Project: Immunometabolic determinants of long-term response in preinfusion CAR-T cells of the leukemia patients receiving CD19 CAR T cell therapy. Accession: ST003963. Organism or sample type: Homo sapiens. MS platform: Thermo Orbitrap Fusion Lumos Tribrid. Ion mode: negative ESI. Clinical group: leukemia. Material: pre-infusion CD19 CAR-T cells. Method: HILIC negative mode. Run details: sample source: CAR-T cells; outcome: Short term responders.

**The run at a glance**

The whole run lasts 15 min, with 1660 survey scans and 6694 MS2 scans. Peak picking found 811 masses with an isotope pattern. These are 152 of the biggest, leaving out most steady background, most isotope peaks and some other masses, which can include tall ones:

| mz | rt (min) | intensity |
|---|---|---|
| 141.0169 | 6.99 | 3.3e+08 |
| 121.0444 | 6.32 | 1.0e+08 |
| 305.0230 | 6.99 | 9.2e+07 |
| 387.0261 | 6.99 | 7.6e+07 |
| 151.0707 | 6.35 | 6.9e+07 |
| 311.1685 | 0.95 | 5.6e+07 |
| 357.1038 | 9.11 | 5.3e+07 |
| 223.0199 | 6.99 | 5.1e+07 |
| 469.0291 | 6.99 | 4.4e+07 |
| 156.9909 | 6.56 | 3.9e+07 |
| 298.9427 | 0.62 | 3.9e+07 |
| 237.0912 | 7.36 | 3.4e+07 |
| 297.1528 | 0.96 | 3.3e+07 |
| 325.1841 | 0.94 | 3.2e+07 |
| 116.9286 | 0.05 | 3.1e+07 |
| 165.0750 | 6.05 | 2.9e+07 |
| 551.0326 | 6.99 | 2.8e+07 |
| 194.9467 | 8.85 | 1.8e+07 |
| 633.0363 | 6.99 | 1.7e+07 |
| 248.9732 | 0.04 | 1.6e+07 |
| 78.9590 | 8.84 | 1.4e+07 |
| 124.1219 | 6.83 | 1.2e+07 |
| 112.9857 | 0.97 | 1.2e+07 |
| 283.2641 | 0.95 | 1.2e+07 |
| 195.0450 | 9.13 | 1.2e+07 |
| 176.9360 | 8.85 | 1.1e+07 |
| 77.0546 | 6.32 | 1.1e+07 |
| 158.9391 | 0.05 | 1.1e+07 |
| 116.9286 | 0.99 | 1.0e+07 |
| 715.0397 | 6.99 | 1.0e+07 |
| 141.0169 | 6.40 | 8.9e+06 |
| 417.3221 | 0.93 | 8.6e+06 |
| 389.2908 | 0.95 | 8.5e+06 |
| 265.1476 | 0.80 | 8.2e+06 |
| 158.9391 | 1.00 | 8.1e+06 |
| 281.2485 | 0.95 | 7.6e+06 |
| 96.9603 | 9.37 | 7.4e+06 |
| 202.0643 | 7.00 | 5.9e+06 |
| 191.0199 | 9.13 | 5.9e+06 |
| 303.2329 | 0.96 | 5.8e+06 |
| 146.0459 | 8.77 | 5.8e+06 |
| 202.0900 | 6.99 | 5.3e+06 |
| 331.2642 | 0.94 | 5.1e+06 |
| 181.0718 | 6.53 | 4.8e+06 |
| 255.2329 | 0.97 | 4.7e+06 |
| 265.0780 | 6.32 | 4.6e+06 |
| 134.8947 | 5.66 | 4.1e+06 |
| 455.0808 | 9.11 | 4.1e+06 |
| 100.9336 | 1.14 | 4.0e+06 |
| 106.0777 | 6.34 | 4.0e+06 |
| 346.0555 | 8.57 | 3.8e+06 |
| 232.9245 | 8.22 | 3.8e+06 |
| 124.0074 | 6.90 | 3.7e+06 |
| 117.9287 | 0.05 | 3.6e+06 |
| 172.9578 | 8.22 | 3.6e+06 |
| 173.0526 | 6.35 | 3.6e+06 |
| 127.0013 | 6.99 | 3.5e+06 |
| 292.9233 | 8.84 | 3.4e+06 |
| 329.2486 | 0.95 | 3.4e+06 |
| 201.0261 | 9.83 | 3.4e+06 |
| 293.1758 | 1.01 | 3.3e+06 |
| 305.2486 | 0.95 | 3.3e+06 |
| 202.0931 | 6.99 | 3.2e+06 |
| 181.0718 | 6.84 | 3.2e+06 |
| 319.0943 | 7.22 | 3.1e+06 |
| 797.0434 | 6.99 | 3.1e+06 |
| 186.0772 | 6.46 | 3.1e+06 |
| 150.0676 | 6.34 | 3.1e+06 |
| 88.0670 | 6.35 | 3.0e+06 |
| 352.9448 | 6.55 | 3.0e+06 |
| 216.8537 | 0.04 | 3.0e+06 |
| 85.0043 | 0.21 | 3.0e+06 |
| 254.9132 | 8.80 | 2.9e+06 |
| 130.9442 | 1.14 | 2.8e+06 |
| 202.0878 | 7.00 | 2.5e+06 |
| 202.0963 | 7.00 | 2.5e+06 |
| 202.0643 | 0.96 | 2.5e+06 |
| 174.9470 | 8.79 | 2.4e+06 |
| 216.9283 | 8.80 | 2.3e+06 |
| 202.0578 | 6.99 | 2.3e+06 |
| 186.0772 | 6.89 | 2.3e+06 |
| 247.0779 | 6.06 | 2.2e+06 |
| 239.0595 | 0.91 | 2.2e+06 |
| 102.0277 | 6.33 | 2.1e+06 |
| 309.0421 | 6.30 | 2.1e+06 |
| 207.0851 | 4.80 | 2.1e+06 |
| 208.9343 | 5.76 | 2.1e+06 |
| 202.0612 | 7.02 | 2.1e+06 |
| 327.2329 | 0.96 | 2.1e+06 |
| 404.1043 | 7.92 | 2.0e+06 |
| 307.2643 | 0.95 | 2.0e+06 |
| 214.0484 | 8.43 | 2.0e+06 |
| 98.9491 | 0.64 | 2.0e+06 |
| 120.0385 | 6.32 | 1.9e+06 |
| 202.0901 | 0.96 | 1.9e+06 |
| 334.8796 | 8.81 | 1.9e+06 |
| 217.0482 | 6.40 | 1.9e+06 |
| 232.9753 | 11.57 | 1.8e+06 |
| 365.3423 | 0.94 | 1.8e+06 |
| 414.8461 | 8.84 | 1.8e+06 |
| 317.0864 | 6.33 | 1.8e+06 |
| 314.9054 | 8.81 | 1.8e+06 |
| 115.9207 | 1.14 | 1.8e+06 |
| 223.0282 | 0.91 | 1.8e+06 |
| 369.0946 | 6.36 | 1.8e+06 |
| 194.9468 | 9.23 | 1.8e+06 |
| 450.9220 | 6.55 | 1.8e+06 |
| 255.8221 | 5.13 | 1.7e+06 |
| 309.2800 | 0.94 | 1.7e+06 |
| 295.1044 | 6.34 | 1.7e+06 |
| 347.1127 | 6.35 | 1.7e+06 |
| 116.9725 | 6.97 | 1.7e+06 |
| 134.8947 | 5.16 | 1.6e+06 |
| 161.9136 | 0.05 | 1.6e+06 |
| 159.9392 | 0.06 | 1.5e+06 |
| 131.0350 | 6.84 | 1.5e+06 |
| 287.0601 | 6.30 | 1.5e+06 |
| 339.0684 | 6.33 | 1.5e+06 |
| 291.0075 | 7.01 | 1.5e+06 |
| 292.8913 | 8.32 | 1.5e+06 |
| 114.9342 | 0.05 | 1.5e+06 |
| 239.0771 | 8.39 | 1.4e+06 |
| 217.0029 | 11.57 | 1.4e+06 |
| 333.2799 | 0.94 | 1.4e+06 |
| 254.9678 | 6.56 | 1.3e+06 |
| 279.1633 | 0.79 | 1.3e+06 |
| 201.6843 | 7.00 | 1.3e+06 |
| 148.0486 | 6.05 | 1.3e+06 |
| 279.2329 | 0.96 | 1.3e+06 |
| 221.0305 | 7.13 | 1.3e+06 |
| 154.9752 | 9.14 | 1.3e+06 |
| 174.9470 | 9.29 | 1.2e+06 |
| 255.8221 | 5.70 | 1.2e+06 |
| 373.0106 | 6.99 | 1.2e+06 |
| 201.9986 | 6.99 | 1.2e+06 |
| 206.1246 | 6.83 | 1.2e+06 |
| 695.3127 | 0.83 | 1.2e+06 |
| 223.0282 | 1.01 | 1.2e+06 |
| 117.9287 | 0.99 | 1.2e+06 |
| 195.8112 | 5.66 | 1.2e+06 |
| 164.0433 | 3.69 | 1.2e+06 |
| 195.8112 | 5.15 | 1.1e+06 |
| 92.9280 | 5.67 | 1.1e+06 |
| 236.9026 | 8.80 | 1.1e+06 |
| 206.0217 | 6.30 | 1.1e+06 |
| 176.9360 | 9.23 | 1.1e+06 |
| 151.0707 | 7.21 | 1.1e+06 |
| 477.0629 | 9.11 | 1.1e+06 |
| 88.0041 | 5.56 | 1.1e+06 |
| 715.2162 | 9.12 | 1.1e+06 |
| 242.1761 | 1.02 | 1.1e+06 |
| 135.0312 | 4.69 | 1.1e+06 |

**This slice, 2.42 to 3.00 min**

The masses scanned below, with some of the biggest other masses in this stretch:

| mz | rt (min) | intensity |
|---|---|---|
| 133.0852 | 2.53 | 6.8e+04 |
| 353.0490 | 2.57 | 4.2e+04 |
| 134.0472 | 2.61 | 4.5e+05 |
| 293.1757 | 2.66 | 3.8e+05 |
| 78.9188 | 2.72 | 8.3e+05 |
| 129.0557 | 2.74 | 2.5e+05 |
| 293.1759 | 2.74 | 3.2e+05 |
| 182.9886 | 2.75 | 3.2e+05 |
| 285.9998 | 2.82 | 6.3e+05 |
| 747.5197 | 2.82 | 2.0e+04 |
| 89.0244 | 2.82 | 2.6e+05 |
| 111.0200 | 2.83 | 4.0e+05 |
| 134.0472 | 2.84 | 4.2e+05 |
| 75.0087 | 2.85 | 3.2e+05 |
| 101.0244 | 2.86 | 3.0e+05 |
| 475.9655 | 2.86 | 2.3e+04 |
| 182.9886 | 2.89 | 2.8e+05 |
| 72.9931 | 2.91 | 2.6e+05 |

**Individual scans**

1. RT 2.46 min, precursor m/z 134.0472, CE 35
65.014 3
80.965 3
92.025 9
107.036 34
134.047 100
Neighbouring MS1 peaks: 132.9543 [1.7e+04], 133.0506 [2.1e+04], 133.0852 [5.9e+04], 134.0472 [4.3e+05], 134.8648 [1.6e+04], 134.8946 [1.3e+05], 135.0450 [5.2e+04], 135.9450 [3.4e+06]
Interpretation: C5H5N5, seen as [M-H]-; assigned to Adenine, Nc1nc[nH]c2ncnc1-2. (p = 0.95).
Peaks: m/z 65.014 C3HN2-; m/z 92.025 C4H2N3-; m/z 107.036 C4H3N4-; m/z 134.047 C5H4N5- (precursor)
Possible structures for C5H5N5 [M-H]- (probability): Adenine, Nc1nc[nH]c2ncnc1-2, p=95%; other, p=5%

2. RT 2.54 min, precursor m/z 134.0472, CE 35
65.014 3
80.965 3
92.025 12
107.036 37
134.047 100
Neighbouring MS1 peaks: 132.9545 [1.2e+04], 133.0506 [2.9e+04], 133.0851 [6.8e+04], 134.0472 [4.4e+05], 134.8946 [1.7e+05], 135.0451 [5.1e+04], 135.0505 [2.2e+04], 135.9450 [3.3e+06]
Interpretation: C5H5N5, seen as [M-H]-; assigned to Adenine, Nc1nc[nH]c2ncnc1-2. (p = 0.94).
Peaks: m/z 65.014 C3HN2-; m/z 92.025 C4H2N3-; m/z 107.036 C4H3N4-; m/z 134.047 C5H4N5- (precursor)
Possible structures for C5H5N5 [M-H]- (probability): Adenine, Nc1nc[nH]c2ncnc1-2, p=94%; other, p=6%

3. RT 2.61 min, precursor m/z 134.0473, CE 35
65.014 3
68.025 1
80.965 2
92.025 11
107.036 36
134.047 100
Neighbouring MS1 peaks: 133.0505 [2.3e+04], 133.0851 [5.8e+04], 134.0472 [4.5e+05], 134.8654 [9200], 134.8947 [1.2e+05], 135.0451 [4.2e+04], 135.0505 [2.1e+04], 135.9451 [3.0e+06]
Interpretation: C5H5N5, seen as [M-H]-; assigned to Adenine, Nc1nc[nH]c2ncnc1-2. (p = 0.95).
Peaks: m/z 65.014 C3HN2-; m/z 92.025 C4H2N3-; m/z 107.036 C4H3N4-; m/z 134.047 C5H4N5- (precursor)
Possible structures for C5H5N5 [M-H]- (probability): Adenine, Nc1nc[nH]c2ncnc1-2, p=95%; other, p=5%

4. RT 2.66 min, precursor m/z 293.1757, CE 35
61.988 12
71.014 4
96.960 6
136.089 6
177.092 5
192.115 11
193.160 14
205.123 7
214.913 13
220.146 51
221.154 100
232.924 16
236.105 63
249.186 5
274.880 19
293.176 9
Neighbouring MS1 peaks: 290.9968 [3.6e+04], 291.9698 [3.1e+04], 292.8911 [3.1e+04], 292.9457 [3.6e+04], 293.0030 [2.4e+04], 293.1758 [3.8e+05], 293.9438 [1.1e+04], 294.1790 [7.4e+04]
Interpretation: Composition C17H25O4-; not identified further. (p = 1.00).
Peaks: m/z 177.092 C11H13O2-; m/z 192.115 C12H16O2-•; m/z 193.160 C13H21O-; m/z 205.123 C13H17O2-; m/z 220.146 C14H20O2-•; m/z 221.154 C14H21O2-; m/z 236.105 C13H16O4-•; m/z 249.186 C16H25O2-; m/z 293.176 C17H25O4- (precursor)

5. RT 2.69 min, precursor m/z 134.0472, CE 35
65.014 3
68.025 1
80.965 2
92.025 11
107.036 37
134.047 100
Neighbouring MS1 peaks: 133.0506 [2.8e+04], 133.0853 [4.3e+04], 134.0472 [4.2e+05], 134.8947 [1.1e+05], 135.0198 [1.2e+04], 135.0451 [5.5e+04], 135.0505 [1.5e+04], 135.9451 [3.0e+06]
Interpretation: C5H5N5, seen as [M-H]-; assigned to Adenine, Nc1nc[nH]c2ncnc1-2. (p = 0.95).
Peaks: m/z 65.014 C3HN2-; m/z 92.025 C4H2N3-; m/z 107.036 C4H3N4-; m/z 134.047 C5H4N5- (precursor)
Possible structures for C5H5N5 [M-H]- (probability): Adenine, Nc1nc[nH]c2ncnc1-2, p=95%; other, p=5%

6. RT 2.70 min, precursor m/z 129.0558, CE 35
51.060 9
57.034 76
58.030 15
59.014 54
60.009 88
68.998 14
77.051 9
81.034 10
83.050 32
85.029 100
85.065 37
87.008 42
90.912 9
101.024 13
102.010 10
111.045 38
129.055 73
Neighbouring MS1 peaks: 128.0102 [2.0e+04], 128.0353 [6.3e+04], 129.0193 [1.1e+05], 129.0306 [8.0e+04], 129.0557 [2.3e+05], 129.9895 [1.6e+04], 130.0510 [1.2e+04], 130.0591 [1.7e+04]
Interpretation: Composition C6H9O3-; not identified further. (p = 1.00).
Peaks: m/z 57.034 C3H5O-; m/z 59.014 C2H3O2-; m/z 68.998 C3HO2-; m/z 81.034 C5H5O-; m/z 83.050 C5H7O-; m/z 85.029 C4H5O2-; m/z 85.065 C5H9O-; m/z 87.008 C3H3O3-; m/z 101.024 C4H5O3-; m/z 111.045 C6H7O2-; m/z 129.055 C6H9O3- (precursor)

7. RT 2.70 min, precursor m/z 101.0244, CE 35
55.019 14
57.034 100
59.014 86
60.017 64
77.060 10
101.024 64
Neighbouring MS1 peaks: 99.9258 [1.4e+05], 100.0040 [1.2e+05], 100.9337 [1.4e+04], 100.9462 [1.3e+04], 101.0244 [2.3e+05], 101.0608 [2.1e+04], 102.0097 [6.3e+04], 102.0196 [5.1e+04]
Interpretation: Composition C4H5O3-; not identified further. (p = 1.00).
Peaks: m/z 55.019 C3H3O-; m/z 57.034 C3H5O-; m/z 59.014 C2H3O2-; m/z 101.024 C4H5O3- (precursor)

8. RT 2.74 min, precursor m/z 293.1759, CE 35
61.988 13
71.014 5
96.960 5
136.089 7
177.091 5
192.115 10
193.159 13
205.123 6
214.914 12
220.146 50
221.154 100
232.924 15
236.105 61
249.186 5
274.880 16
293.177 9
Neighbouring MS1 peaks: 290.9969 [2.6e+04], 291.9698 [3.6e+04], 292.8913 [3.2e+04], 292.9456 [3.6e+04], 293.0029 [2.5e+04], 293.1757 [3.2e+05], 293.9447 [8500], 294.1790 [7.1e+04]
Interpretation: Composition C17H25O4-; not identified further. (p = 1.00). Likely class: Prenol lipids.
Peaks: m/z 71.014 C3H3O2-; m/z 177.091 C11H13O2-; m/z 193.159 C13H21O-; m/z 205.123 C13H17O2-; m/z 220.146 C14H20O2-•; m/z 221.154 C14H21O2-; m/z 236.105 C13H16O4-•; m/z 249.186 C16H25O2-; m/z 293.177 C17H25O4- (precursor)

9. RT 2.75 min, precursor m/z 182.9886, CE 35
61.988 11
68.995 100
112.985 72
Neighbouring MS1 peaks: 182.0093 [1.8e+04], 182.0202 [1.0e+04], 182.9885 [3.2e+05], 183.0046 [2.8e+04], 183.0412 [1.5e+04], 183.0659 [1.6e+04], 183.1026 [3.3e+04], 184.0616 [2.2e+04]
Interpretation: Composition C3HF6O2-; not identified further. (p = 0.99).
Peaks: m/z 68.995 CF3-; m/z 112.985 C2F3O2-

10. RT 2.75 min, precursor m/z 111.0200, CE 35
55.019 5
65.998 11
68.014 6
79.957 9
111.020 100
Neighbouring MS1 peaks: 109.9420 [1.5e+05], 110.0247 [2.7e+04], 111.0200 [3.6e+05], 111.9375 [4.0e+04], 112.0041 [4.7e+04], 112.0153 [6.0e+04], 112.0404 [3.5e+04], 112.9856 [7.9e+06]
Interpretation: Composition C4H3N2O2-; not identified further. (p = 1.00).
Peaks: m/z 55.019 C3H3O-; m/z 65.998 C3NO-; m/z 68.014 C3H2NO-; m/z 111.020 C4H3N2O2- (precursor)

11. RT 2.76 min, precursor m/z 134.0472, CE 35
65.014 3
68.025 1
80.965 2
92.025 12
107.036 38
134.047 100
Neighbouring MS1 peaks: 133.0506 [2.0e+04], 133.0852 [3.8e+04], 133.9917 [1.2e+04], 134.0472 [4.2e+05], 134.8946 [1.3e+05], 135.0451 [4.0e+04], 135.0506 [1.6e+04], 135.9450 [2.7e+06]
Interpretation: C5H5N5, seen as [M-H]-; assigned to Adenine, Nc1nc[nH]c2ncnc1-2. (p = 0.95).
Peaks: m/z 65.014 C3HN2-; m/z 92.025 C4H2N3-; m/z 107.036 C4H3N4-; m/z 134.047 C5H4N5- (precursor)
Possible structures for C5H5N5 [M-H]- (probability): Adenine, Nc1nc[nH]c2ncnc1-2, p=95%; other, p=5%

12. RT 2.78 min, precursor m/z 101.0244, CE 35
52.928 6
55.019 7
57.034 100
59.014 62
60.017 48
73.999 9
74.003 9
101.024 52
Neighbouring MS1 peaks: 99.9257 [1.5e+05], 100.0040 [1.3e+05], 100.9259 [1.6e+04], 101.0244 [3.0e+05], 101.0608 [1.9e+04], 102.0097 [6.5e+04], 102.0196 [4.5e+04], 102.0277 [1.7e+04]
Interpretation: Composition C4H5O3-; not identified further. (p = 1.00).
Peaks: m/z 55.019 C3H3O-; m/z 57.034 C3H5O-; m/z 59.014 C2H3O2-; m/z 101.024 C4H5O3- (precursor)

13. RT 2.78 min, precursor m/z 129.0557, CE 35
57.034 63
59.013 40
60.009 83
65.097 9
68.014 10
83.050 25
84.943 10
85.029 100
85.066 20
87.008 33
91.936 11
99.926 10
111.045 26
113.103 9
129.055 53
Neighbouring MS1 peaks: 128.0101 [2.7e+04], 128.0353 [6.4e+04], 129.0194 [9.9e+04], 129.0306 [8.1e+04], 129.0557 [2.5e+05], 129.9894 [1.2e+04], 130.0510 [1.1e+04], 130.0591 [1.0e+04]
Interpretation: Composition C6H9O3-; not identified further. (p = 1.00).
Peaks: m/z 57.034 C3H5O-; m/z 59.013 C2H3O2-; m/z 83.050 C5H7O-; m/z 85.029 C4H5O2-; m/z 85.066 C5H9O-; m/z 87.008 C3H3O3-; m/z 111.045 C6H7O2-; m/z 129.055 C6H9O3- (precursor)

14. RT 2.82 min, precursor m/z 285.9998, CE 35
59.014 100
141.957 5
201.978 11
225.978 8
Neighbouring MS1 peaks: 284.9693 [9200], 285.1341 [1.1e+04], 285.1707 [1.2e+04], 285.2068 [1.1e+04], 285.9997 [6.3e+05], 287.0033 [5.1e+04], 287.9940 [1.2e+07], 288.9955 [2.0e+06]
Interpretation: Small ions: 59.014 C2H3O2-. Tentative formulas, best first: C6H10ClN3O6P- 0.10; C5H10N3O7P2- 0.09. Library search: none.

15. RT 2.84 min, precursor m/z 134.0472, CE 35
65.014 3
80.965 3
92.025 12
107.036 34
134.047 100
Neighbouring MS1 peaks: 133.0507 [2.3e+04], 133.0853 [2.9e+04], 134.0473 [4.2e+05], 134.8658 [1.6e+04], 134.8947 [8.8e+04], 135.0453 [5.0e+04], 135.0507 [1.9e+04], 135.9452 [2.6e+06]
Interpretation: C5H5N5, seen as [M-H]-; assigned to Adenine, Nc1nc[nH]c2ncnc1-2. (p = 0.94).
Peaks: m/z 65.014 C3HN2-; m/z 92.025 C4H2N3-; m/z 107.036 C4H3N4-; m/z 134.047 C5H4N5- (precursor)
Possible structures for C5H5N5 [M-H]- (probability): Adenine, Nc1nc[nH]c2ncnc1-2, p=94%; other, p=6%

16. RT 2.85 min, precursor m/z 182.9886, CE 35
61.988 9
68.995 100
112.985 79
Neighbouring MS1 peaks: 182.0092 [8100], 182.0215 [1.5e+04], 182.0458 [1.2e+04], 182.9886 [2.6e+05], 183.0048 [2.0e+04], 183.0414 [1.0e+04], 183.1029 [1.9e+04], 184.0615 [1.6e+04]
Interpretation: Composition C3HF6O2-; not identified further. (p = 0.99). Likely class: Organooxygen compounds.
Peaks: m/z 68.995 CF3-; m/z 112.985 C2F3O2-

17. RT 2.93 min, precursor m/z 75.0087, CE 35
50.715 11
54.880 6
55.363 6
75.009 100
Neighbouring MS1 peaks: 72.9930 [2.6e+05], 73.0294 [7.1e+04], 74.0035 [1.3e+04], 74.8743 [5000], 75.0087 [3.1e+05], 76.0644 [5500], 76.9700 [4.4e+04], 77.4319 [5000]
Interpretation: Composition C2H3O3-; not identified further. This scan alone may not settle the call.

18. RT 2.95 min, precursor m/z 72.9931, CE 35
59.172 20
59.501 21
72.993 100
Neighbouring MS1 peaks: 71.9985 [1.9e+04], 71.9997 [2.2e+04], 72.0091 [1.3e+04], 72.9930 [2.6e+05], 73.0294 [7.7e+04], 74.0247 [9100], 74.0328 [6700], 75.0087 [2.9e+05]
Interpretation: Composition C2HO3-; not identified further. Possibly formed in the source.

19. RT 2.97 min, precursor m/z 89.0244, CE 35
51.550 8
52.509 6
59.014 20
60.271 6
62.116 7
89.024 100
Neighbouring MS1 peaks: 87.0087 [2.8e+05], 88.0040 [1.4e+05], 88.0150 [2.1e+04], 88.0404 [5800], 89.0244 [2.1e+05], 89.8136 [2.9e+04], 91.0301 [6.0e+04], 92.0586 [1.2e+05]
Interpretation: Composition C3H5O3-; not identified further. This scan alone may not settle the call.

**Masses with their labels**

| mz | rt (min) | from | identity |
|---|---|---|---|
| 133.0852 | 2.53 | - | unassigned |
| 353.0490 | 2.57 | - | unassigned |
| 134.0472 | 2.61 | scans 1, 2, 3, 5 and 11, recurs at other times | Adenine, C5H5N5 [M-H]- (perhaps background, or a peak's tail) |
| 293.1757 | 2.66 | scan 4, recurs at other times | C17H25O4- (perhaps background, or a peak's tail) |
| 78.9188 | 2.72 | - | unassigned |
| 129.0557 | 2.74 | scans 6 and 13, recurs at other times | C6H9O3- (perhaps background, or a peak's tail) |
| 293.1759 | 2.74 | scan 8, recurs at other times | C17H25O4- (perhaps background, or a peak's tail) |
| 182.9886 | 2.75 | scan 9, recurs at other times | C3HF6O2- (perhaps background, or a peak's tail) |
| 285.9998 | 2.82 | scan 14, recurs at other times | unassigned (perhaps background, or a peak's tail) |
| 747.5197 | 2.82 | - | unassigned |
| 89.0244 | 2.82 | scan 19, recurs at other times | probably C3H5O3- (perhaps background, or a peak's tail) |
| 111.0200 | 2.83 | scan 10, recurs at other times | C4H3N2O2- (perhaps background, or a peak's tail) |
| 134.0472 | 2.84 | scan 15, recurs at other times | Adenine, C5H5N5 [M-H]- (perhaps background, or a peak's tail) |
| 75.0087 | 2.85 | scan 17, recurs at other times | probably C2H3O3- (perhaps background, or a peak's tail) |
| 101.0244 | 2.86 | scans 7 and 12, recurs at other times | C4H5O3- (perhaps background, or a peak's tail) |
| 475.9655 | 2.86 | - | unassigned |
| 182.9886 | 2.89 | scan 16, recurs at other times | C3HF6O2- (perhaps background, or a peak's tail) |
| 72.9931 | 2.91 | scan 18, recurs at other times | probably C2HO3- (perhaps background, or a peak's tail) |